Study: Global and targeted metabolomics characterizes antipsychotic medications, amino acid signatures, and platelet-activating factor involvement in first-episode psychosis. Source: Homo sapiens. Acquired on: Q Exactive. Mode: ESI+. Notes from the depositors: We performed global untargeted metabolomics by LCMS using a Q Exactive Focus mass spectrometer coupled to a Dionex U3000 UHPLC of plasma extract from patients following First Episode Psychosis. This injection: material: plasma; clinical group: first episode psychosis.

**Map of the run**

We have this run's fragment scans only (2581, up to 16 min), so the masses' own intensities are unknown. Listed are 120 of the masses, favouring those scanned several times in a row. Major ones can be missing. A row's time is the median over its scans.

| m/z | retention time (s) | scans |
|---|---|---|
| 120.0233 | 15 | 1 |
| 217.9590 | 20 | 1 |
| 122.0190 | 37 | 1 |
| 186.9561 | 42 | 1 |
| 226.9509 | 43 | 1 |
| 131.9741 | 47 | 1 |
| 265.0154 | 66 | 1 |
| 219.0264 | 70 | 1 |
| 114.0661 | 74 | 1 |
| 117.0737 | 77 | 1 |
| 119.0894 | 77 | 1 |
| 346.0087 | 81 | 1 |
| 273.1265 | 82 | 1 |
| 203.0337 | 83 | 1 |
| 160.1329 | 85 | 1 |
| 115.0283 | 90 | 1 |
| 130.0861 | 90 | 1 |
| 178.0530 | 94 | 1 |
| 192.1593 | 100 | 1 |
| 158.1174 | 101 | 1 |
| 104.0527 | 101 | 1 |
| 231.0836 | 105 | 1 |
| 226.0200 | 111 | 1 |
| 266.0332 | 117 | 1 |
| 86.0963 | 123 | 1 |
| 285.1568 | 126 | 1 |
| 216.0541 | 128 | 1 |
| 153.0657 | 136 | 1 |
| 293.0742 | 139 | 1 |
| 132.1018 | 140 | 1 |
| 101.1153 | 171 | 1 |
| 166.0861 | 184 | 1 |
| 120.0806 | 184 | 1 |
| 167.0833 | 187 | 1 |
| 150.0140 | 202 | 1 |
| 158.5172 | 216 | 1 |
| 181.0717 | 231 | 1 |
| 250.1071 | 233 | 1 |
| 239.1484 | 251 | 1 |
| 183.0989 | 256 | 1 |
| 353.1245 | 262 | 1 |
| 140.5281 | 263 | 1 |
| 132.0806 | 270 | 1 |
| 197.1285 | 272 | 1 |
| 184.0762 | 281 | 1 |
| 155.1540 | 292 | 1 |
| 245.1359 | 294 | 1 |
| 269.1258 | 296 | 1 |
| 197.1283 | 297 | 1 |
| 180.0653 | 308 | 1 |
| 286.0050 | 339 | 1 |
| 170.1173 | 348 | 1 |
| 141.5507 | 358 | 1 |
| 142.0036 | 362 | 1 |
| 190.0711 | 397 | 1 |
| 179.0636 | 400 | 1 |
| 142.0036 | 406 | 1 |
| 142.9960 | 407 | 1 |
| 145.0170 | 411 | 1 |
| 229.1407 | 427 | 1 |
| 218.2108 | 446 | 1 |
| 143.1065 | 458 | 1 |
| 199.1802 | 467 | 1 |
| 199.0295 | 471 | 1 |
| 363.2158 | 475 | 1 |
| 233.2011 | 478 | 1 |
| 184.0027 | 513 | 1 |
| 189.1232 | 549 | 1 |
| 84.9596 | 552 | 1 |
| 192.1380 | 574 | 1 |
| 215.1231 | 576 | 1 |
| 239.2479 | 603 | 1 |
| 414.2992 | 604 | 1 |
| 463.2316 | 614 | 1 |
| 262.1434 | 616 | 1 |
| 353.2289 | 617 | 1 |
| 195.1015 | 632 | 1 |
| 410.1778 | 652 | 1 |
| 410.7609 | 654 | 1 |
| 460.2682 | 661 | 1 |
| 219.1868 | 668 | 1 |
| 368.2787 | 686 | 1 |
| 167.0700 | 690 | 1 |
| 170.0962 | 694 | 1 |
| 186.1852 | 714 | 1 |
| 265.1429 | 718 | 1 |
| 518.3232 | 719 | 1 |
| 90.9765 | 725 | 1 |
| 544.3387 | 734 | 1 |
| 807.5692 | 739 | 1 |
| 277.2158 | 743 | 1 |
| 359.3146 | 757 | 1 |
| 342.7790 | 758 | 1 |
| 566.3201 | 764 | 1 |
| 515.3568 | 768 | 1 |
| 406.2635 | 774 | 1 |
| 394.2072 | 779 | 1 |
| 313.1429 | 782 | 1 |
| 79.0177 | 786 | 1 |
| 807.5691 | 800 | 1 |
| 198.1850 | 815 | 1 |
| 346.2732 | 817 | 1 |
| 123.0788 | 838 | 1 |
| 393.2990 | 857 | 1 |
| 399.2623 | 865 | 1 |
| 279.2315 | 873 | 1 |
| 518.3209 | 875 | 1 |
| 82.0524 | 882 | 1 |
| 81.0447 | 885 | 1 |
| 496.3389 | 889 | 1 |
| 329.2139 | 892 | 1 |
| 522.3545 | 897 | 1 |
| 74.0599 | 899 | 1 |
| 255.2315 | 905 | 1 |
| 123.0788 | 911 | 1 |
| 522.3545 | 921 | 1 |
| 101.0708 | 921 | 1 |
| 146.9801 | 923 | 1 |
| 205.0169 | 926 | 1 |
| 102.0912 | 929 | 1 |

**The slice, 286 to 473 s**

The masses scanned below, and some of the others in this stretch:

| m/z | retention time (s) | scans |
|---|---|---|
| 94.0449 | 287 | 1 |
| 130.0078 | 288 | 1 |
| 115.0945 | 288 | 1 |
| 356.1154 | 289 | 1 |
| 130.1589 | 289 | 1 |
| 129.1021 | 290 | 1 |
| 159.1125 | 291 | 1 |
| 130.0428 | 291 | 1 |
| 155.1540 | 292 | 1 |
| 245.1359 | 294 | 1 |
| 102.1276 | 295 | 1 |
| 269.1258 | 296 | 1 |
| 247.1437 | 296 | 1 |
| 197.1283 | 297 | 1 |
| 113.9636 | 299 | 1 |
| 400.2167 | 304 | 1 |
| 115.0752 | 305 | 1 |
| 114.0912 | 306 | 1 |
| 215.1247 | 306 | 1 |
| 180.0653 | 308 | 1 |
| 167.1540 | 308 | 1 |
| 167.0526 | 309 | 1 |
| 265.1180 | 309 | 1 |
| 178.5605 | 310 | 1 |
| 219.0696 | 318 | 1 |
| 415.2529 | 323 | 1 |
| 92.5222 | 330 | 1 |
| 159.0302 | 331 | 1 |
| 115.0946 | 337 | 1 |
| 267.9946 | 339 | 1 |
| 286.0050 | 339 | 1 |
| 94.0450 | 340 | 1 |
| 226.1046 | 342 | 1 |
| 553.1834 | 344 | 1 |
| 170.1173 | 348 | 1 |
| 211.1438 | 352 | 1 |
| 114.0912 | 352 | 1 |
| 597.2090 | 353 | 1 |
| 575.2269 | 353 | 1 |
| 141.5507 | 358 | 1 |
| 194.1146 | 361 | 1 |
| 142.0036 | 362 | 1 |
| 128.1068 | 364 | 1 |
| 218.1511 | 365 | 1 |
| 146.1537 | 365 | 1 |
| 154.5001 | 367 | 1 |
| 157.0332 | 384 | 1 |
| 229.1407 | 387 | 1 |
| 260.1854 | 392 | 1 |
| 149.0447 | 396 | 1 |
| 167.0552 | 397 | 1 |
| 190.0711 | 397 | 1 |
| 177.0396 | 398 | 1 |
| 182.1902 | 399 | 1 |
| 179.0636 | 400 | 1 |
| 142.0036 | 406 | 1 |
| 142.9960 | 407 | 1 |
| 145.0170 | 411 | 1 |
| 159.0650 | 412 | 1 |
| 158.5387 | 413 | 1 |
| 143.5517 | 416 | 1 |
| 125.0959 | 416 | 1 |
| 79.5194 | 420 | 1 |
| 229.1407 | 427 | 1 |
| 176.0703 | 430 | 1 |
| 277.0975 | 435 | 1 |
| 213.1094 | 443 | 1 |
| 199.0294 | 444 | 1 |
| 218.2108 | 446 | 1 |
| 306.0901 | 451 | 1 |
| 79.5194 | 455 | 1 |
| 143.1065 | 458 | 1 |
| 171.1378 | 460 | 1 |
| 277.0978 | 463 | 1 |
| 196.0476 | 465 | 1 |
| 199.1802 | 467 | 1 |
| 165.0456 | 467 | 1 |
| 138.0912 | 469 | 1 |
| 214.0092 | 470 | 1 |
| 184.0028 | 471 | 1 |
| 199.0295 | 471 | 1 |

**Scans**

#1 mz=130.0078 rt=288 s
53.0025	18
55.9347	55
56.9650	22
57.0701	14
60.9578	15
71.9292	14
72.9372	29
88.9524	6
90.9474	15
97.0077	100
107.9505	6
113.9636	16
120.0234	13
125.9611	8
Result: Reads as inorganic or metal-containing ion.

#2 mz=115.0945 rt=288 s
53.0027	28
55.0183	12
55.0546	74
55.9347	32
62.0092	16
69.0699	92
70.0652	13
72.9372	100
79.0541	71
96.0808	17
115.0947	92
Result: The ion is C6H12NO+. The selected precursor is its M+1 isotope peak.

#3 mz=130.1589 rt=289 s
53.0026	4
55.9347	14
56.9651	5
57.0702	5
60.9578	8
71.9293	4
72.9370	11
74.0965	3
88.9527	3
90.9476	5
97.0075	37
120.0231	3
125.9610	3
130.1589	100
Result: Tentative composition C8H20N+. A better scan would help confirm this.

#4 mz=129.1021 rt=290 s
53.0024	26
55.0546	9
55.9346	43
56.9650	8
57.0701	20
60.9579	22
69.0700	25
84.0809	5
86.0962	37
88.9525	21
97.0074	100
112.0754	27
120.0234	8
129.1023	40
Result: Precursor loses NH3 to 112.0754, HNCO to 86.0962. Peaks explained: 112.0754 C6H10NO+, 86.0962 C5H12N+, 69.0700 C5H9+, 53.0024 C3HO+. C6H13N2O+; most likely C6H12N2O as [M+H]+. No structure assigned. Much of the strong signal is not assigned to this ion.

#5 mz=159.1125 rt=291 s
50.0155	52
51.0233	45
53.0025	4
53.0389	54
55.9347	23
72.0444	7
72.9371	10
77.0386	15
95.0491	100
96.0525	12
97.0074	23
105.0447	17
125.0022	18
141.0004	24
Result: Assigned ions: 95.0491 C6H7O+, 53.0389 C4H5+. Tentative composition C7H15N2O2+.

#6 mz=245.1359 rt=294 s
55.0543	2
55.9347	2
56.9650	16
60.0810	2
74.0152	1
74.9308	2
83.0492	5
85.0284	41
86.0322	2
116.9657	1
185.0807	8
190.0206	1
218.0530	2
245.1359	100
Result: By mass alone: 60.0810 C3H10N+.

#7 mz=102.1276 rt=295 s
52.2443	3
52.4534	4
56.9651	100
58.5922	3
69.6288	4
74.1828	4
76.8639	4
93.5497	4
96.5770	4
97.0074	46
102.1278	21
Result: Tentative composition C6H16N+. A better scan would help confirm this. Much of the strong signal is not assigned to this ion.

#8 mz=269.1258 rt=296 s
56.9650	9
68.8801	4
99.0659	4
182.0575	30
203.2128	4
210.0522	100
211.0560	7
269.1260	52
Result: Precursor loses C3H9N to 210.0522. Fragments: 210.0522 C11H9NNaO2+, 182.0575 C10H9NNaO+. Likely Hypaphorine, C[N+](C)(C)C(Cc1c[nH]c2ccccc12)C(=O)O (C14H18N2O2, [M+Na]+).
Candidates, with the chance of each: Hypaphorine, C[N+](C)(C)C(Cc1c[nH]c2ccccc12)C(=O)O as [M+Na]+: 0.80; 3-(1H-indol-3-yl)-2-(propylamino)propanoic acid, CCCNC(Cc1c[nH]c2ccccc12)C(=O)O as [M+Na]+: 0.07; other: 0.13

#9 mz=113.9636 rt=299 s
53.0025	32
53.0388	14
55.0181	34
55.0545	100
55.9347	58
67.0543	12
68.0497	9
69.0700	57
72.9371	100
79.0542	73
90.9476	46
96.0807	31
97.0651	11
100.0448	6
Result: Reads as iron adduct ion (FeC2H4NO+).

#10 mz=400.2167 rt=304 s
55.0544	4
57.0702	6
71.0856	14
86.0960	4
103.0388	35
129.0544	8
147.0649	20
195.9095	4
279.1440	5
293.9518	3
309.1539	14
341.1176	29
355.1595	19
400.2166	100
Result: Precursor loses C2H7N to 355.1595, C3H9NO2 to 309.1539. Fragment formulas: 147.0649 C6H11O4+, 103.0388 C4H7O3+. C16H34NO10+; most likely C16H30O10 as [M+NH4]+. No structure assigned.

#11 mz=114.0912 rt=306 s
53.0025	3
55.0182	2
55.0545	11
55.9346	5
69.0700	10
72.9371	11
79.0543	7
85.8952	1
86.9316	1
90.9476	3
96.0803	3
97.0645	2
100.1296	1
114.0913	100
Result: Precursor loses H2O to 96.0803, H2O + NH3 to 79.0543, CH3NO to 69.0700, C3H9N to 55.0182. The ion is C6H12NO+.

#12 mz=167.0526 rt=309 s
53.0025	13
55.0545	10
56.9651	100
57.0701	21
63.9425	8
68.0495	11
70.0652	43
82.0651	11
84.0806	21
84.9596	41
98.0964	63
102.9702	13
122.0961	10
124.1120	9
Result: By mass alone: 55.0545 C4H7+.

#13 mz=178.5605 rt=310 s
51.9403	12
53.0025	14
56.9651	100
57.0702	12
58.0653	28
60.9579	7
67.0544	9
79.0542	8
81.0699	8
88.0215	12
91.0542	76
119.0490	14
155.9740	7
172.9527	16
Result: No confident match or formula.

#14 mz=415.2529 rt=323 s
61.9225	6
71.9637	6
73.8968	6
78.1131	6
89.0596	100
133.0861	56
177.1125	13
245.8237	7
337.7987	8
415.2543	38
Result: Likely Nonaethylene glycol, OCCOCCOCCOCCOCCOCCOCCOCCOCCO (C18H38O10, [M+H]+). Likely class: Organooxygen compounds.
Candidates for C18H38O10 [M+H]+, with the chance of each: Nonaethylene glycol, OCCOCCOCCOCCOCCOCCOCCOCCOCCO: 0.90; other: 0.10

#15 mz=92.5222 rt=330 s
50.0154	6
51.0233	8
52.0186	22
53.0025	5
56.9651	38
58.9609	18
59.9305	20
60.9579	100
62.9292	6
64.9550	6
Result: Unassigned.

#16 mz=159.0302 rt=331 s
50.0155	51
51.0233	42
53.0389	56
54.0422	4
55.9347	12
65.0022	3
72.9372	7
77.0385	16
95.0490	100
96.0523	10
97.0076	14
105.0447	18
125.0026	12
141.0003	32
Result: The ion is C6H8NO2S+. Likely class: Benzene and substituted derivatives. The selected precursor is its M+1 isotope peak.

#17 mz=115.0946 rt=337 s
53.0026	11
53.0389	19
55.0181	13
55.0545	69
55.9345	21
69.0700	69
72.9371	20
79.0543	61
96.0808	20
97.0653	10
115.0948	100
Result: [M+H]+ of C6H11NO; best candidate, uncertain: Caprolactam, OC1=NCCCCC1. The selected precursor is its M+1 isotope peak.

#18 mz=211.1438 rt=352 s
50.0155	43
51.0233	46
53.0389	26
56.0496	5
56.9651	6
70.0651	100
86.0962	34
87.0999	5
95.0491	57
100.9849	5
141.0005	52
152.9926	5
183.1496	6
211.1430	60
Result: Fragment formulas: 183.1496 C10H19N2O+, 95.0491 C6H7O+, 86.0962 C5H12N+, 70.0651 C4H8N+, 53.0389 C4H5+, 51.0233 C4H3+. [M+H]+ of C11H18N2O2; a weak lead is Cyclo(proline-leucine), CC(C)CC1NC(=O)C2CCCN2C1=O or something close to it.
Candidates for C11H18N2O2 [M+H]+, with the chance of each: Cyclo(proline-leucine), CC(C)CC1NC(=O)C2CCCN2C1=O: 0.39; CC(C)C1CC(=O)N2CCCC2C(=O)N1: 0.04; other: 0.57

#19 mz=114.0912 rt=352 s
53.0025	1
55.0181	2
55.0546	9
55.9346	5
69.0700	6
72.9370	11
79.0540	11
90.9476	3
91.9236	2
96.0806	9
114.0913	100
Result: Precursor loses H2O to 96.0806, H2O + NH3 to 79.0540, CH3NO to 69.0700, C3H9N to 55.0181. Fragments: 96.0806 C6H10N+, 79.0540 C6H7+, 69.0700 C5H9+, 55.0546 C4H7+. [M+H]+ of C6H11NO; best candidate, uncertain: Caprolactam, OC1=NCCCCC1.
Candidates, with the chance of each: Caprolactam, OC1=NCCCCC1 as [M+H]+: 0.59; Aminocaproic acid, NCCCCCC(=O)O as [M+H-H2O]+: 0.04; other: 0.37

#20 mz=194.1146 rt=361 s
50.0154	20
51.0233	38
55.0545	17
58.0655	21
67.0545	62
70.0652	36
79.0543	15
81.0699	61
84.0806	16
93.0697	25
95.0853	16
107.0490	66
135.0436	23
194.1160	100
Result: Fragments: 107.0490 C7H7O+, 81.0699 C6H9+, 67.0545 C5H7+. Tentative composition C11H16NO2+.

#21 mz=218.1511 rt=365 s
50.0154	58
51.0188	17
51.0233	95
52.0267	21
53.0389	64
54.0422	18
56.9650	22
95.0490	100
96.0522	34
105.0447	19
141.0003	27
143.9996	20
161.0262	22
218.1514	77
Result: Tentative composition C12H21NNaO+. This ion alone may not settle the call.

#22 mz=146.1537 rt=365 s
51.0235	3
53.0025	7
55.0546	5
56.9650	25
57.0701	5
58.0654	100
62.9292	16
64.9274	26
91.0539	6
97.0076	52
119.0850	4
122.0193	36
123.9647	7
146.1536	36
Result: Assigned ions: 58.0654 C3H8N+, 57.0701 C4H9+. Tentative composition C8H20NO+. Much of the strong signal is not assigned to this ion.

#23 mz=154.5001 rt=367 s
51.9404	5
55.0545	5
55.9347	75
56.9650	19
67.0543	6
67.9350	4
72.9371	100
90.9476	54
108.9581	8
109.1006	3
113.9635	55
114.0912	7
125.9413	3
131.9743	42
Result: Reads as inorganic or metal-containing ion.

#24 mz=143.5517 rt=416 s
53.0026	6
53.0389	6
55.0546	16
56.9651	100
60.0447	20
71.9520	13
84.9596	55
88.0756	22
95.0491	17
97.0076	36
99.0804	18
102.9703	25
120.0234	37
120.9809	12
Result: Unknown.

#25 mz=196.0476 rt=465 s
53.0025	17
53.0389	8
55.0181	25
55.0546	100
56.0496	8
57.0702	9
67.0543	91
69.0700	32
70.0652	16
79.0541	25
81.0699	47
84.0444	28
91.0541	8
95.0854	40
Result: By mass alone: 91.0541 C7H7+, 84.0444 C4H6NO+, 56.0496 C3H6N+, 55.0181 C3H3O+, 53.0389 C4H5+. Often a marker: 84.0444 (glutamate or glutamine fragment); isomers are possible.

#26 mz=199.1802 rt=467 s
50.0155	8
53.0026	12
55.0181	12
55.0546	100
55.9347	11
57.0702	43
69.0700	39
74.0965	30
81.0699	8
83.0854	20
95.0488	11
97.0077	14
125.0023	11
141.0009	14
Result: Assigned product ions: 57.0702 C4H9+, 55.0546 C4H7+. C11H23N2O+; most likely C11H22N2O as [M+H]+. No structure assigned.

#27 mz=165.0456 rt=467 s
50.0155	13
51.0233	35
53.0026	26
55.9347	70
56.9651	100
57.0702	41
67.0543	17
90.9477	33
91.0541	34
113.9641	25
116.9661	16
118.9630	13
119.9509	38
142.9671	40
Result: By mass alone: 91.0541 C7H7+, 51.0233 C4H3+. Often a marker: 91.0541 (benzyl or tropylium); isomers are possible.

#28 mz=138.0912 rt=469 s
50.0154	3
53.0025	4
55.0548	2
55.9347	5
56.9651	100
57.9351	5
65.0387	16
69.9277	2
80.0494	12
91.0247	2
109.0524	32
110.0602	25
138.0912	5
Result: Precursor loses C2H4 to 110.0602. Peaks explained: 110.0602 C6H8NO+, 65.0387 C5H5+. The ion is C8H12NO+. Much of the strong signal is not assigned to this ion.

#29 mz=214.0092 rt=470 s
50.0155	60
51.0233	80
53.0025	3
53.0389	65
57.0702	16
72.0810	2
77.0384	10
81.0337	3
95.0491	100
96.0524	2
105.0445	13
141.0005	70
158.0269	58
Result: Tentative formulas, best first: C9H9ClNOS+, score 0.18.

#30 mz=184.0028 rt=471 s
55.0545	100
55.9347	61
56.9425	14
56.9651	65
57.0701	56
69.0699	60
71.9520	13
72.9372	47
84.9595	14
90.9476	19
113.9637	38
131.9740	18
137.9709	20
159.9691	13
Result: Reads as inorganic or metal-containing ion.

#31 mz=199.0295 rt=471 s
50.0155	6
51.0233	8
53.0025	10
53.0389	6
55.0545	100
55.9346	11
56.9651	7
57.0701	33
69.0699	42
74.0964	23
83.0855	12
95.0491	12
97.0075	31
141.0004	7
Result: Unknown.

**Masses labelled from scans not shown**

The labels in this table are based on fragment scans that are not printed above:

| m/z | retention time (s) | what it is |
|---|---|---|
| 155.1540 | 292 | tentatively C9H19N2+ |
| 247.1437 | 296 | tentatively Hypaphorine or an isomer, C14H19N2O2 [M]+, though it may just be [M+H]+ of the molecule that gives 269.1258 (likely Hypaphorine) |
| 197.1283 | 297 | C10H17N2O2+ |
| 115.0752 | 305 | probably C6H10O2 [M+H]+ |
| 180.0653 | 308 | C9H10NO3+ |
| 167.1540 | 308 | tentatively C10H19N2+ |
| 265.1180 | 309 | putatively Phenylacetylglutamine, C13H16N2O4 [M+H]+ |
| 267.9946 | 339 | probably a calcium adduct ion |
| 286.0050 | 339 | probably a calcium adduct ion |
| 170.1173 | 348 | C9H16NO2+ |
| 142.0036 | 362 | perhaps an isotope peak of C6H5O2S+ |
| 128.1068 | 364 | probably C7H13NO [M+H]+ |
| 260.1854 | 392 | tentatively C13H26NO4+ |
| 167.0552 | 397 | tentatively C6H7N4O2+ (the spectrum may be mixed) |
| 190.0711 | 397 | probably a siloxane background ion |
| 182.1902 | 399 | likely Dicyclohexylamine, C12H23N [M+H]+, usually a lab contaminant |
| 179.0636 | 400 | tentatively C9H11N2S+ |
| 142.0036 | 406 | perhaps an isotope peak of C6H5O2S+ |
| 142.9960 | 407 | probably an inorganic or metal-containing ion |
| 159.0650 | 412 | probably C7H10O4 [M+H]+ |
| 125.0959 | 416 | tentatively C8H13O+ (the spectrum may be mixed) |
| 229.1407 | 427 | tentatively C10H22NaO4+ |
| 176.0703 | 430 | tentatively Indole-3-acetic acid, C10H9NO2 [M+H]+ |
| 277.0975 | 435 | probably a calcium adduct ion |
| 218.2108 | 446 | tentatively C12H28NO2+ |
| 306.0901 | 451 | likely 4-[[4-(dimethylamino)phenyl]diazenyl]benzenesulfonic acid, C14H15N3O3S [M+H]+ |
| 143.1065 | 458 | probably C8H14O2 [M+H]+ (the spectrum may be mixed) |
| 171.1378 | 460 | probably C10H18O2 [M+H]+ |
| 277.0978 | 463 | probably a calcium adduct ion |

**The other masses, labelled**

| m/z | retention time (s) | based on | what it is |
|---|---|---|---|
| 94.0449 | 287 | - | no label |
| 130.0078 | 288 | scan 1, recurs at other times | probably an inorganic or metal-containing ion (perhaps background, or a peak's tail) |
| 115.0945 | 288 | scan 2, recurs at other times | perhaps an isotope peak of C6H12NO+ (perhaps background, or a peak's tail) |
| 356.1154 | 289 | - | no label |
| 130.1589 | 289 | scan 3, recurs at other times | tentatively C8H20N+ (perhaps background, or a peak's tail) |
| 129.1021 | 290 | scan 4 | probably C6H12N2O [M+H]+ (the spectrum may be mixed) |
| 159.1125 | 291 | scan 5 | tentatively C7H15N2O2+ |
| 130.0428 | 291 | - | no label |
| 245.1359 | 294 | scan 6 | no label |
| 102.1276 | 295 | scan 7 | tentatively C6H16N+ (the spectrum may be mixed) |
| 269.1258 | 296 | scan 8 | likely Hypaphorine, C14H18N2O2 [M+Na]+ |
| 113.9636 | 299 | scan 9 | probably an iron adduct ion |
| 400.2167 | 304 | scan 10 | probably C16H30O10 [M+NH4]+ |
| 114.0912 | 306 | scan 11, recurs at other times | C6H12NO+ (perhaps background, or a peak's tail) |
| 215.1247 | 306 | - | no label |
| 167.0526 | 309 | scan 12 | no label |
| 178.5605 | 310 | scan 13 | no label |
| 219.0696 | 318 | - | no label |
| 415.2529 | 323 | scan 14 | likely Nonaethylene glycol, C18H38O10 [M+H]+, usually a lab contaminant |
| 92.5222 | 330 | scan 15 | no label |
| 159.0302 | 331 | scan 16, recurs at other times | perhaps an isotope peak of C6H8NO2S+ (perhaps background, or a peak's tail) |
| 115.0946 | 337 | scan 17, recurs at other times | perhaps an isotope peak of C6H12NO+ (perhaps background, or a peak's tail) |
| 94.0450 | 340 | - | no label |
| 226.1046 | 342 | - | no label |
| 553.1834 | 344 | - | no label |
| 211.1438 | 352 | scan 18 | tentatively Cyclo(proline-leucine) or an isomer, C11H18N2O2 [M+H]+ |
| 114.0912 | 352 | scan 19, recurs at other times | tentatively Caprolactam, C6H11NO [M+H]+, usually a lab contaminant (perhaps background, or a peak's tail) |
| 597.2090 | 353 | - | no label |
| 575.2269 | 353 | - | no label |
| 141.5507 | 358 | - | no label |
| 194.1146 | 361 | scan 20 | tentatively C11H16NO2+ |
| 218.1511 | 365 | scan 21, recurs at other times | tentatively C12H21NNaO+ (perhaps background, or a peak's tail) |
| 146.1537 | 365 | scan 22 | tentatively C8H20NO+ (the spectrum may be mixed) |
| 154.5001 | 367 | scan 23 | probably an inorganic or metal-containing ion |
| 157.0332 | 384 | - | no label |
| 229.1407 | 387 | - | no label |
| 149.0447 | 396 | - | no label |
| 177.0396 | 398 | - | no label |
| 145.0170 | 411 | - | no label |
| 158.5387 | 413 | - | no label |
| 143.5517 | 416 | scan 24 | no label |
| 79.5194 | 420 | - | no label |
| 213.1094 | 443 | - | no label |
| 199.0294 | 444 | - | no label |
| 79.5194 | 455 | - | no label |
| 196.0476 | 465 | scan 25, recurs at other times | no label (perhaps background, or a peak's tail) |
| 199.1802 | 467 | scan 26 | probably C11H22N2O [M+H]+ |
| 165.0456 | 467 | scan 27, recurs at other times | no label (perhaps background, or a peak's tail) |
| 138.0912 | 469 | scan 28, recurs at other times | probably C8H12NO+ (the spectrum may be mixed) (perhaps background, or a peak's tail) |
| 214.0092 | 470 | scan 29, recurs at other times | no label (perhaps background, or a peak's tail) |
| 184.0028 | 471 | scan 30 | probably an inorganic or metal-containing ion |
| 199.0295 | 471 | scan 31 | no label |